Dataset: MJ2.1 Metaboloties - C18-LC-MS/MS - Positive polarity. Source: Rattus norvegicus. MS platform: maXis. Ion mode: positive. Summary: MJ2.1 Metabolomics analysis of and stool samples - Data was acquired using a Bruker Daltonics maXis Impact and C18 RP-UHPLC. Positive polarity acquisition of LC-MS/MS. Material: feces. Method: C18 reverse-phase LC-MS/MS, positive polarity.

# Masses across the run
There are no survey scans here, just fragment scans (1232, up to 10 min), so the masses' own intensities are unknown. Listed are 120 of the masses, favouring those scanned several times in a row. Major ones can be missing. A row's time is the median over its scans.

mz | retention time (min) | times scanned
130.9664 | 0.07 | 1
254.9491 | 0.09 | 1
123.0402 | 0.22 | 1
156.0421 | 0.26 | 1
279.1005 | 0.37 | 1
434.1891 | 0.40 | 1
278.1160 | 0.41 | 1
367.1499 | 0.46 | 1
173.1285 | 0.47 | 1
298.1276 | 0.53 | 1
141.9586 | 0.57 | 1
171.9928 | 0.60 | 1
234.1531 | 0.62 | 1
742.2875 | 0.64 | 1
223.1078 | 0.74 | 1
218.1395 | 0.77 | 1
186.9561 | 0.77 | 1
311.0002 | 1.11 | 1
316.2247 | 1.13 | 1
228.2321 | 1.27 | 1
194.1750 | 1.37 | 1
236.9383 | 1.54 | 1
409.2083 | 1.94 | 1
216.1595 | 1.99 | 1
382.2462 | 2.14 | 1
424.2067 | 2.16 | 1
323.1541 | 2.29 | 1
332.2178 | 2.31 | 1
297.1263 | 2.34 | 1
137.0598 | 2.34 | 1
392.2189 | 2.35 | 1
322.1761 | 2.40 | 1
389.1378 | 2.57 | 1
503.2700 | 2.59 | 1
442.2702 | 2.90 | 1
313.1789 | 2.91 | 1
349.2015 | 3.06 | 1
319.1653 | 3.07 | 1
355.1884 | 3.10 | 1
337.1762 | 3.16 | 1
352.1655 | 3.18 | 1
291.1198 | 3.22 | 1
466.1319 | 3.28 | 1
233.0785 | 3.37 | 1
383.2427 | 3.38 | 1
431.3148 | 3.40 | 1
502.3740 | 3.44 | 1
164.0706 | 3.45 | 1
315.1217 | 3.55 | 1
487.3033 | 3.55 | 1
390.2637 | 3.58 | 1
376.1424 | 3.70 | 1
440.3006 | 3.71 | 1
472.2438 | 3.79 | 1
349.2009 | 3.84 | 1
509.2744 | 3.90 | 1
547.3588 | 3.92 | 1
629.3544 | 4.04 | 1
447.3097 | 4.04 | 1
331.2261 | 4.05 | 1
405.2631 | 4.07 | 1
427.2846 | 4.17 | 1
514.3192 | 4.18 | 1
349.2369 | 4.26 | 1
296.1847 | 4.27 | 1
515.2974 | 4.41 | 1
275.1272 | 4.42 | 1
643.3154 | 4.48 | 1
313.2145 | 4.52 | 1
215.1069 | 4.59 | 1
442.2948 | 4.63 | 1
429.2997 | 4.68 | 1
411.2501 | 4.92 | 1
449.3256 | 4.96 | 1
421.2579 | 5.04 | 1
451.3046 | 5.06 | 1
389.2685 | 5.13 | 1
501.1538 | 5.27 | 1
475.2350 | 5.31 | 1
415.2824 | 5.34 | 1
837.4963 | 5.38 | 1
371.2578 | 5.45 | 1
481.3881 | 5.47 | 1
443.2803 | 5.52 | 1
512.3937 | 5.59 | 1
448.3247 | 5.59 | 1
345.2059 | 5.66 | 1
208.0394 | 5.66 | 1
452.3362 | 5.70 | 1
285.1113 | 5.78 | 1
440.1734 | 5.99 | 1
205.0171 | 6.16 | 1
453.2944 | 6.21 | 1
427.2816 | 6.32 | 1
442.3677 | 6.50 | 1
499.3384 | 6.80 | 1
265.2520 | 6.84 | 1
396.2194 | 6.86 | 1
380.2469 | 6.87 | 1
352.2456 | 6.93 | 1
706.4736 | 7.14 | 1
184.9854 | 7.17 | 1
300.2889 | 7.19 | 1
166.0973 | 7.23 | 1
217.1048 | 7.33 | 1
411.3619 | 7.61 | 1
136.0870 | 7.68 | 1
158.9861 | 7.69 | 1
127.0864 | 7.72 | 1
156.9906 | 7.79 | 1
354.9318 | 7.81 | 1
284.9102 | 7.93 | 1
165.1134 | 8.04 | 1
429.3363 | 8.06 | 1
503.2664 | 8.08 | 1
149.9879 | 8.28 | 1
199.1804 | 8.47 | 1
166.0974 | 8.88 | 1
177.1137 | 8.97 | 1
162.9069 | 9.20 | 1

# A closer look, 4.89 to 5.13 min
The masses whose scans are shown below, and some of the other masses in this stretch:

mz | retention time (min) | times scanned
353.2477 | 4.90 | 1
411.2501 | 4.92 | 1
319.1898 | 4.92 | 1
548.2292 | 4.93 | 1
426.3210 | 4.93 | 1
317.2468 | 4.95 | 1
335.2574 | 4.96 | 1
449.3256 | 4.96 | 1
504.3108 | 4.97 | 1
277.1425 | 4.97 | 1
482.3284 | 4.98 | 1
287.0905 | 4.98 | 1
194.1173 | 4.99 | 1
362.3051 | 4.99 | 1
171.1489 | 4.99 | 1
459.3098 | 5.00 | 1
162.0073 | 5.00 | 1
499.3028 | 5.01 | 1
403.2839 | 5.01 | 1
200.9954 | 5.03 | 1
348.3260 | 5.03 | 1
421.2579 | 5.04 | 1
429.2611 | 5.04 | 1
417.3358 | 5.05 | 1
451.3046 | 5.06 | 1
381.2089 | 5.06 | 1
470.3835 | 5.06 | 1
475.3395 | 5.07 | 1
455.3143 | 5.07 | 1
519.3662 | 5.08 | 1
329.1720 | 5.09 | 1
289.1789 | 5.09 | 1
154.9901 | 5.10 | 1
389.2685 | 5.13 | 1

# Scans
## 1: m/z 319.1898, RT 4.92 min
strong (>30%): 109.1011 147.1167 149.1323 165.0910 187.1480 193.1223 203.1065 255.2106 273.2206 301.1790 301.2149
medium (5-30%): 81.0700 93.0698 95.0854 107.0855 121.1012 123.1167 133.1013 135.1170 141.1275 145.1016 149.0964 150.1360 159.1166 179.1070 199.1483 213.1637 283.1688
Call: Ion formula C19H27O4+; adduct and structure open. This scan alone may not settle the call.
Fragment ions: m/z 81.0700 C6H9+ | m/z 93.0698 C7H9+ | m/z 95.0854 C7H11+ | m/z 107.0855 C8H11+ | m/z 109.1011 C8H13+ | m/z 121.1012 C9H13+ | m/z 123.1167 C9H15+ | m/z 133.1013 C10H13+ | m/z 135.1170 C10H15+ | m/z 141.1275 C9H17O+ | m/z 145.1016 C11H13+ | m/z 147.1167 C11H15+ | m/z 149.0964 C10H13O+ | m/z 149.1323 C11H17+ | m/z 159.1166 C12H15+ | m/z 165.0910 C10H13O2+ | m/z 179.1070 C11H15O2+ | m/z 187.1480 C14H19+ | m/z 193.1223 C12H17O2+ | m/z 199.1483 C15H19+ | m/z 203.1065 C13H15O2+ | m/z 213.1637 C16H21+ | m/z 283.1688 C19H23O2+ | m/z 301.1790 C19H25O3+

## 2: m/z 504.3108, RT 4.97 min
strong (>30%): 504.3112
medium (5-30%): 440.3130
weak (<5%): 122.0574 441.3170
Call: Ion C27H47NNaO4S+, likely [M+Na]+ of C27H47NO4S; structure open. Likely class: Steroids and steroid derivatives. Another ion of the same compound would help confirm this.
Fragment ions: m/z 122.0574 C5H9NNaO+ | m/z 440.3130 C26H43NNaO3+ | m/z 504.3112 precursor

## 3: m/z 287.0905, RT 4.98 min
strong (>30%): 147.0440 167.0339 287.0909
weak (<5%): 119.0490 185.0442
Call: Ion formula C16H15O5+; adduct and structure open. Likely class: Flavonoids.
Fragment ions: m/z 119.0490 C8H7O+ | m/z 147.0440 C9H7O2+ | m/z 167.0339 C8H7O4+ | m/z 185.0442 C8H9O5+ | m/z 287.0909 precursor

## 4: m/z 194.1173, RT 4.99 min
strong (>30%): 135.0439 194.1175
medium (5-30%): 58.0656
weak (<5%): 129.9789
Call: [M]+ of C11H16NO2; best candidate, uncertain: (4-carboxyphenyl)methyl-trimethylazanium, C[N+](C)(C)Cc1ccc(C(=O)O)cc1.
Ranked candidates for C11H16NO2 [M]+: 0.58 (4-carboxyphenyl)methyl-trimethylazanium, C[N+](C)(C)Cc1ccc(C(=O)O)cc1 | 0.06 (3-carboxyphenyl)methyl-trimethylazanium, C[N+](C)(C)Cc1cccc(C(=O)O)c1 | 0.36 not listed
Fragment ions: m/z 58.0656 C3H8N+ | m/z 135.0439 C8H7O2+ | m/z 194.1175 precursor

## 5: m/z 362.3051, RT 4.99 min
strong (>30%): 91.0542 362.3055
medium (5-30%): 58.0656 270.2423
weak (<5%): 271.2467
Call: [M]+ of C23H40NO2; probably C[N+](C)(CCCCCCCCCCCCCC(=O)O)Cc1ccccc1 or a near isomer. Likely class: Benzene and substituted derivatives.
Fragment ions: m/z 58.0656 C3H8N+ | m/z 91.0542 C7H7+ | m/z 270.2423 C16H32NO2+ | m/z 362.3055 precursor

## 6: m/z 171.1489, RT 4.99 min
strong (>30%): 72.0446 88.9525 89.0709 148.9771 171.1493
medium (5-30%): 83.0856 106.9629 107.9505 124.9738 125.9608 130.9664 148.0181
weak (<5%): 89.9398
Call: Ion C9H19N2O+, likely [M+H]+ of C9H18N2O; structure open.

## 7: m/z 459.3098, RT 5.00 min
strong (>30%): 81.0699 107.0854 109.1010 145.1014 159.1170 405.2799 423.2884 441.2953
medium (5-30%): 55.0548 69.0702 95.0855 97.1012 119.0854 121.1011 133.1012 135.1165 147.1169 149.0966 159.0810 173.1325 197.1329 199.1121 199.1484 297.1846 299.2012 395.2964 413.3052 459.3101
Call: Ion formula C28H43O5+; adduct and structure open.
Fragment ions: m/z 55.0548 C4H7+ | m/z 69.0702 C5H9+ | m/z 81.0699 C6H9+ | m/z 95.0855 C7H11+ | m/z 97.1012 C7H13+ | m/z 107.0854 C8H11+ | m/z 109.1010 C8H13+ | m/z 119.0854 C9H11+ | m/z 121.1011 C9H13+ | m/z 133.1012 C10H13+ | m/z 135.1165 C10H15+ | m/z 145.1014 C11H13+ | m/z 147.1169 C11H15+ | m/z 149.0966 C10H13O+ | m/z 159.0810 C11H11O+ | m/z 159.1170 C12H15+ | m/z 173.1325 C13H17+ | m/z 197.1329 C15H17+ | m/z 199.1121 C14H15O+ | m/z 199.1484 C15H19+ | m/z 297.1846 C20H25O2+ | m/z 299.2012 C20H27O2+ | m/z 395.2964 C27H39O2+ | m/z 405.2799 C28H37O2+ | m/z 413.3052 C27H41O3+ | m/z 423.2884 C28H39O3+ | m/z 459.3101 precursor

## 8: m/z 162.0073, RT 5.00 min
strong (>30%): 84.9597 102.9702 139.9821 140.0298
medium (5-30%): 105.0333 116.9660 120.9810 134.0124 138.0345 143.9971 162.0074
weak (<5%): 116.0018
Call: Reads as inorganic or metal-containing ion.

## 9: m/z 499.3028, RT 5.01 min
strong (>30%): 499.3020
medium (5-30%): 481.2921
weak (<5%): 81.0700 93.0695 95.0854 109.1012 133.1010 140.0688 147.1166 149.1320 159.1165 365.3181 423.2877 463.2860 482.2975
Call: Ion C28H44NaO6+, likely [M+Na]+ of C28H44O6; structure open.
Fragment ions: m/z 81.0700 C6H9+ | m/z 93.0695 C7H9+ | m/z 95.0854 C7H11+ | m/z 109.1012 C8H13+ | m/z 133.1010 C10H13+ | m/z 147.1166 C11H15+ | m/z 149.1320 C11H17+ | m/z 159.1165 C12H15+ | m/z 481.2921 C28H42NaO5+ | m/z 499.3020 precursor

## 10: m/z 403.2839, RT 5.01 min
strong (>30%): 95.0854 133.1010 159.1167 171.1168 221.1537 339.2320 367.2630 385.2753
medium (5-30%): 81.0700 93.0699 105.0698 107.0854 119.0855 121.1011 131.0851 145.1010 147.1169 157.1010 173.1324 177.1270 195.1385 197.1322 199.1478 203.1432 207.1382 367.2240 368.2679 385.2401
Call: Tentative composition C25H39O4+. Another ion of the same compound would help confirm this.
Fragment ions: m/z 81.0700 C6H9+ | m/z 93.0699 C7H9+ | m/z 95.0854 C7H11+ | m/z 105.0698 C8H9+ | m/z 107.0854 C8H11+ | m/z 119.0855 C9H11+ | m/z 121.1011 C9H13+ | m/z 131.0851 C10H11+ | m/z 133.1010 C10H13+ | m/z 145.1010 C11H13+ | m/z 147.1169 C11H15+ | m/z 157.1010 C12H13+ | m/z 159.1167 C12H15+ | m/z 171.1168 C13H15+ | m/z 173.1324 C13H17+ | m/z 177.1270 C12H17O+ | m/z 195.1385 C12H19O2+ | m/z 197.1322 C15H17+ | m/z 199.1478 C15H19+ | m/z 203.1432 C14H19O+ | m/z 207.1382 C13H19O2+ | m/z 221.1537 C14H21O2+ | m/z 339.2320 C23H31O2+ | m/z 367.2630 C25H35O2+ | m/z 385.2753 C25H37O3+

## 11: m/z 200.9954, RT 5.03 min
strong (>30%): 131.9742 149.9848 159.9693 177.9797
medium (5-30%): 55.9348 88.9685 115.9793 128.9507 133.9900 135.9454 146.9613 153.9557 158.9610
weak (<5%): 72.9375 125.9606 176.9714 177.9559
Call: Reads as inorganic or metal-containing ion.

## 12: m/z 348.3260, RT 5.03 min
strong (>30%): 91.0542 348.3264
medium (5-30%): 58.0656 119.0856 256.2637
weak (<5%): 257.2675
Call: Ion formula C23H42NO+; adduct and structure open. Likely class: Benzene and substituted derivatives.
Fragment ions: m/z 58.0656 C3H8N+ | m/z 91.0542 C7H7+ | m/z 119.0856 C9H11+ | m/z 256.2637 C16H34NO+ | m/z 348.3264 precursor

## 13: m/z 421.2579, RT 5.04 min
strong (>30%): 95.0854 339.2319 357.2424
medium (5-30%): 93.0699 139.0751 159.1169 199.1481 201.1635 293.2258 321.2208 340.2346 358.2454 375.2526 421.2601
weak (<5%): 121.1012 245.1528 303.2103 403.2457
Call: Ion formula C24H37O6+; adduct and structure open. Likely class: Steroids and steroid derivatives.
Fragment ions: m/z 93.0699 C7H9+ | m/z 95.0854 C7H11+ | m/z 121.1012 C9H13+ | m/z 139.0751 C8H11O2+ | m/z 159.1169 C12H15+ | m/z 199.1481 C15H19+ | m/z 201.1635 C15H21+ | m/z 245.1528 C16H21O2+ | m/z 293.2258 C22H29+ | m/z 303.2103 C23H27+ | m/z 321.2208 C23H29O+ | m/z 339.2319 C23H31O2+ | m/z 357.2424 C23H33O3+ | m/z 375.2526 C23H35O4+ | m/z 421.2601 precursor

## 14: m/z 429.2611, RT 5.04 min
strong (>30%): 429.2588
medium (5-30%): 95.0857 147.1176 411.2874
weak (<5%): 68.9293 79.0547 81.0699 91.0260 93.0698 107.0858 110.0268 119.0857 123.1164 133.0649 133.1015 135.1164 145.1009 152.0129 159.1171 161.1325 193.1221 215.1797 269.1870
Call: Ion C24H38NaO5+, likely [M+Na]+ of C24H38O5; structure open. This scan alone may not settle the call.
Ranked candidates for C24H38O5 [M+Na]+: 0.12 3-alpha-7-beta-12-keto, CC(CCC(=O)O)C1CCC2C3C(O)CC4CC(O)CCC4(C)C3CC(=O)C12C | 0.88 not listed
Fragment ions: m/z 79.0547 C6H7+ | m/z 81.0699 C6H9+ | m/z 93.0698 C7H9+ | m/z 95.0857 C7H11+ | m/z 107.0858 C8H11+ | m/z 119.0857 C9H11+ | m/z 123.1164 C9H15+ | m/z 133.0649 C9H9O+ | m/z 133.1015 C10H13+ | m/z 135.1164 C10H15+ | m/z 145.1009 C11H13+ | m/z 147.1176 C11H15+ | m/z 159.1171 C12H15+ | m/z 161.1325 C12H17+ | m/z 193.1221 C12H17O2+ | m/z 215.1797 C16H23+ | m/z 269.1870 C17H26NaO+ | m/z 429.2588 precursor

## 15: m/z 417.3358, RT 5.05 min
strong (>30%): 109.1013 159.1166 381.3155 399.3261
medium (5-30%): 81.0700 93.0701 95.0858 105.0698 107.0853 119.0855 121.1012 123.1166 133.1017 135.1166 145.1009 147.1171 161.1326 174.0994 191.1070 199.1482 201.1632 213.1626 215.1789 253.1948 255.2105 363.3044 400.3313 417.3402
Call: Ion formula C27H45O3+; adduct and structure open. Likely class: Steroids and steroid derivatives.
Fragment ions: m/z 81.0700 C6H9+ | m/z 93.0701 C7H9+ | m/z 95.0858 C7H11+ | m/z 105.0698 C8H9+ | m/z 107.0853 C8H11+ | m/z 109.1013 C8H13+ | m/z 119.0855 C9H11+ | m/z 121.1012 C9H13+ | m/z 123.1166 C9H15+ | m/z 133.1017 C10H13+ | m/z 135.1166 C10H15+ | m/z 145.1009 C11H13+ | m/z 147.1171 C11H15+ | m/z 159.1166 C12H15+ | m/z 161.1326 C12H17+ | m/z 191.1070 C12H15O2+ | m/z 199.1482 C15H19+ | m/z 201.1632 C15H21+ | m/z 215.1789 C16H23+ | m/z 255.2105 C19H27+ | m/z 363.3044 C27H39+ | m/z 381.3155 C27H41O+ | m/z 399.3261 C27H43O2+ | m/z 417.3402 precursor

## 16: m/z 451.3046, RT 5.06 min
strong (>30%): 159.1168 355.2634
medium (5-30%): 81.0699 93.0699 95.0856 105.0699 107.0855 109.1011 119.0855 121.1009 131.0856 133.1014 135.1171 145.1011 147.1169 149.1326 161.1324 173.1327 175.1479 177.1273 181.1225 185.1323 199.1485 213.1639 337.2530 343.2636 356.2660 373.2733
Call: Ion C26H43O6+, likely [M+H]+ of C26H42O6; structure open. Likely class: Steroids and steroid derivatives.
Fragment ions: m/z 81.0699 C6H9+ | m/z 93.0699 C7H9+ | m/z 95.0856 C7H11+ | m/z 105.0699 C8H9+ | m/z 107.0855 C8H11+ | m/z 109.1011 C8H13+ | m/z 119.0855 C9H11+ | m/z 121.1009 C9H13+ | m/z 131.0856 C10H11+ | m/z 133.1014 C10H13+ | m/z 135.1171 C10H15+ | m/z 145.1011 C11H13+ | m/z 147.1169 C11H15+ | m/z 149.1326 C11H17+ | m/z 159.1168 C12H15+ | m/z 161.1324 C12H17+ | m/z 173.1327 C13H17+ | m/z 175.1479 C13H19+ | m/z 177.1273 C12H17O+ | m/z 181.1225 C11H17O2+ | m/z 185.1323 C14H17+ | m/z 199.1485 C15H19+ | m/z 213.1639 C16H21+ | m/z 337.2530 C24H33O+ | m/z 343.2636 C23H35O2+ | m/z 355.2634 C24H35O2+ | m/z 373.2733 C24H37O3+

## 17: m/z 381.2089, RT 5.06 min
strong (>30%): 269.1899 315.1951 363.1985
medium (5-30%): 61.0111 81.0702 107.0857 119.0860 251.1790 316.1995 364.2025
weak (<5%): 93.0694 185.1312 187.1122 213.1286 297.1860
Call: Tentative composition C21H33O4S+.
Fragment ions: m/z 61.0111 C2H5S+ | m/z 81.0702 C6H9+ | m/z 93.0694 C7H9+ | m/z 107.0857 C8H11+ | m/z 119.0860 C9H11+ | m/z 187.1122 C13H15O+ | m/z 251.1790 C19H23+ | m/z 269.1899 C19H25O+ | m/z 297.1860 C20H25O2+ | m/z 315.1951 C20H27O3+ | m/z 363.1985 C21H31O3S+

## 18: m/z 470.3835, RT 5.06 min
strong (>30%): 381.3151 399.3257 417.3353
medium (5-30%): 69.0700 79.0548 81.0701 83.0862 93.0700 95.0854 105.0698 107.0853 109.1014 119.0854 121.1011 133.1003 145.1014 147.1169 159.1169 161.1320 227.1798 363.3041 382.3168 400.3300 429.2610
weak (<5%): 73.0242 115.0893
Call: Ion C27H52NO5+, likely [M+NH4]+ of C27H48O5; structure open. Likely class: Steroids and steroid derivatives.
Ranked candidates for C27H48O5 [M+NH4]+: 0.09 5beta-Bufol, CC(CCCC(C)(O)CO)C1CCC2C3C(O)CC4CC(O)CCC4(C)C3CC(O)C12C | 0.06 5alpha-cholestan-3beta,6alpha,8beta,15alpha,24S-triol, CC(C)C(O)CCC(C)C1CC(O)C2C1(C)CCC1C3(C)CCC(O)CC3C(O)CC12O | 0.85 not listed
Fragment ions: m/z 69.0700 C5H9+ | m/z 79.0548 C6H7+ | m/z 81.0701 C6H9+ | m/z 83.0862 C6H11+ | m/z 93.0700 C7H9+ | m/z 95.0854 C7H11+ | m/z 105.0698 C8H9+ | m/z 107.0853 C8H11+ | m/z 109.1014 C8H13+ | m/z 119.0854 C9H11+ | m/z 121.1011 C9H13+ | m/z 133.1003 C10H13+ | m/z 145.1014 C11H13+ | m/z 147.1169 C11H15+ | m/z 159.1169 C12H15+ | m/z 161.1320 C12H17+ | m/z 227.1798 C17H23+ | m/z 381.3151 C27H41O+ | m/z 399.3257 C27H43O2+ | m/z 417.3353 C27H45O3+

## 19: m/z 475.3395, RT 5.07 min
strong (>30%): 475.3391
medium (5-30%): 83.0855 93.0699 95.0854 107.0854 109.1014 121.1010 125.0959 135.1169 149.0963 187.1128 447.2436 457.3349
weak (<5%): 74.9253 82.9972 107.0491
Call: Comes out with scan 18, and the two masses fit one molecule, C27H48O5, as [M+NH4]+ there and [M+Na]+ here. The ion is then C27H48NaO5+.
Fragment ions: m/z 83.0855 C6H11+ | m/z 93.0699 C7H9+ | m/z 95.0854 C7H11+ | m/z 107.0491 C7H7O+ | m/z 107.0854 C8H11+ | m/z 109.1014 C8H13+ | m/z 121.1010 C9H13+ | m/z 125.0959 C8H13O+ | m/z 135.1169 C10H15+ | m/z 149.0963 C10H13O+ | m/z 475.3391 precursor

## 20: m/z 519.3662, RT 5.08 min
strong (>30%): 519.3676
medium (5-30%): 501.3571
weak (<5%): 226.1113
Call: Ion C29H52NaO6+, likely [M+Na]+ of C29H52O6; structure open. This scan alone may not settle the call.
Ranked candidates for C29H52O6 [M+Na]+: 0.23 CCC(CCC(C)C1C(O)C(O)C2C1(C)CCC1C3(C)CCC(O)CC3C(O)CC12O)C(C)CO | 0.03 CC(C)C(CCO)CCC(C)C1C(O)C(O)C2C3CC(O)C4(O)CC(O)CCC4(C)C3CCC12C (in silico) | 0.03 Certonardosterol O1, CC(C)C(CCO)CCC(C)C1C(O)C(O)C2C1(C)CCC1C3(C)CCC(O)CC3C(O)CC12O | 0.71 not listed
Fragment ions: m/z 501.3571 C29H50NaO5+ | m/z 519.3676 precursor

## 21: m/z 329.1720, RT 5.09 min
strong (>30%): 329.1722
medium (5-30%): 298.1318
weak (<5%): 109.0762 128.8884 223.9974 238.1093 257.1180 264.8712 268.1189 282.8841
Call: Tentative composition C18H26NaO4+. This scan alone may not settle the call.

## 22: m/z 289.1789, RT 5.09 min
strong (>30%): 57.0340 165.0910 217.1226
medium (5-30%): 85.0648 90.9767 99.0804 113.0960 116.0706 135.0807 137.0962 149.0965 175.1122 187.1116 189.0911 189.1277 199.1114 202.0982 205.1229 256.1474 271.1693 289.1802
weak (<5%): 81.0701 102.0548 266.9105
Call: Ion formula C18H25O3+; adduct and structure open.
Fragment ions: m/z 57.0340 C3H5O+ | m/z 81.0701 C6H9+ | m/z 85.0648 C5H9O+ | m/z 99.0804 C6H11O+ | m/z 113.0960 C7H13O+ | m/z 135.0807 C9H11O+ | m/z 137.0962 C9H13O+ | m/z 149.0965 C10H13O+ | m/z 165.0910 C10H13O2+ | m/z 175.1122 C12H15O+ | m/z 187.1116 C13H15O+ | m/z 189.0911 C12H13O2+ | m/z 189.1277 C13H17O+ | m/z 199.1114 C14H15O+ | m/z 205.1229 C13H17O2+ | m/z 217.1226 C14H17O2+ | m/z 271.1693 C18H23O2+ | m/z 289.1802 precursor

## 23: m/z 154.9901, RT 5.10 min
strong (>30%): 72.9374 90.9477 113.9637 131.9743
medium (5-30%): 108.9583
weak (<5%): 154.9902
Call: Reads as inorganic or metal-containing ion.

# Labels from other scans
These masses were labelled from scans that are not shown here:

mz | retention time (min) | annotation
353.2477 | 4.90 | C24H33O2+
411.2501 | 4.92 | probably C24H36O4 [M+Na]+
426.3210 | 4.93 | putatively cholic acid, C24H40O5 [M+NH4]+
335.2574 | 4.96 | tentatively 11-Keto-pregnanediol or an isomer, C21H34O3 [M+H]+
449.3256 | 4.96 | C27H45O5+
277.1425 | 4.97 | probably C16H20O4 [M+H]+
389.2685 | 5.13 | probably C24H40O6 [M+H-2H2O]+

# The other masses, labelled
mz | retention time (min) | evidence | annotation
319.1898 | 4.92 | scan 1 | probably C19H27O4+
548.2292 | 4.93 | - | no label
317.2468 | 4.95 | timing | probably [M+H-H2O]+ of the molecule that gives 335.2574 (tentatively 11-Keto-pregnanediol or an isomer)
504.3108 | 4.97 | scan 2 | probably C27H47NO4S [M+Na]+
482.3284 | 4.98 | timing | probably [M+H]+ of the molecule that gives 504.3108 (C27H47NO4S)
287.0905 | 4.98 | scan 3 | C16H15O5+
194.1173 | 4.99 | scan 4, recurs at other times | tentatively (4-carboxyphenyl)methyl-trimethylazanium, C11H16NO2 [M]+, usually a lab contaminant (perhaps background, or a peak's tail)
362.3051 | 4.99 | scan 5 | likely C[N+](C)(CCCCCCCCCCCCCC(=O)O)Cc1ccccc1 or an isomer, C23H40NO2 [M]+
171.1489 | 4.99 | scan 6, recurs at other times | probably C9H18N2O [M+H]+ (perhaps background, or a peak's tail)
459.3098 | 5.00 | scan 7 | C28H43O5+
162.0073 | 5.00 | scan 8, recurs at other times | probably an inorganic or metal-containing ion (perhaps background, or a peak's tail)
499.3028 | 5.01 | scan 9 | probably C28H44O6 [M+Na]+
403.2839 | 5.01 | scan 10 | tentatively C25H39O4+
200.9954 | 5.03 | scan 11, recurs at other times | probably an inorganic or metal-containing ion (perhaps background, or a peak's tail)
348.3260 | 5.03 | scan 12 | C23H42NO+
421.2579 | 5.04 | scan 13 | C24H37O6+
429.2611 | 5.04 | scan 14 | probably C24H38O5 [M+Na]+
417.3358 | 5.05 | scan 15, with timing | probably [M+H-2H2O]+ of the molecule that gives 470.3835 (C27H48O5)
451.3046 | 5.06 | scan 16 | probably C26H42O6 [M+H]+
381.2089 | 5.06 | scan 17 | tentatively C21H33O4S+
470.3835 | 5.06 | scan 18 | probably C27H48O5 [M+NH4]+
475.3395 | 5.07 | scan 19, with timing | probably [M+Na]+ of the molecule that gives 470.3835 (C27H48O5)
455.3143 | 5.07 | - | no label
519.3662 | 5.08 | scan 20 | probably C29H52O6 [M+Na]+
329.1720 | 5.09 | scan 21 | tentatively C18H26NaO4+
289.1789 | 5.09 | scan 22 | C18H25O3+
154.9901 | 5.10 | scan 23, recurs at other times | probably an inorganic or metal-containing ion (perhaps background, or a peak's tail)

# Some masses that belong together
- At 4.96 min, 2 masses probably come from one molecule, tentatively 11-Keto-pregnanediol or an isomer (C21H34O3): 335.2574 [M+H]+ and 317.2468 [M+H-H2O]+.
- At 4.97 min, 2 masses probably come from one molecule, C27H47NO4S: 504.3108 [M+Na]+ and 482.3284 [M+H]+.
- At 5.06 min, 3 masses probably come from one molecule, C27H48O5: 470.3835 [M+NH4]+, 475.3395 [M+Na]+ and 417.3358 [M+H-2H2O]+.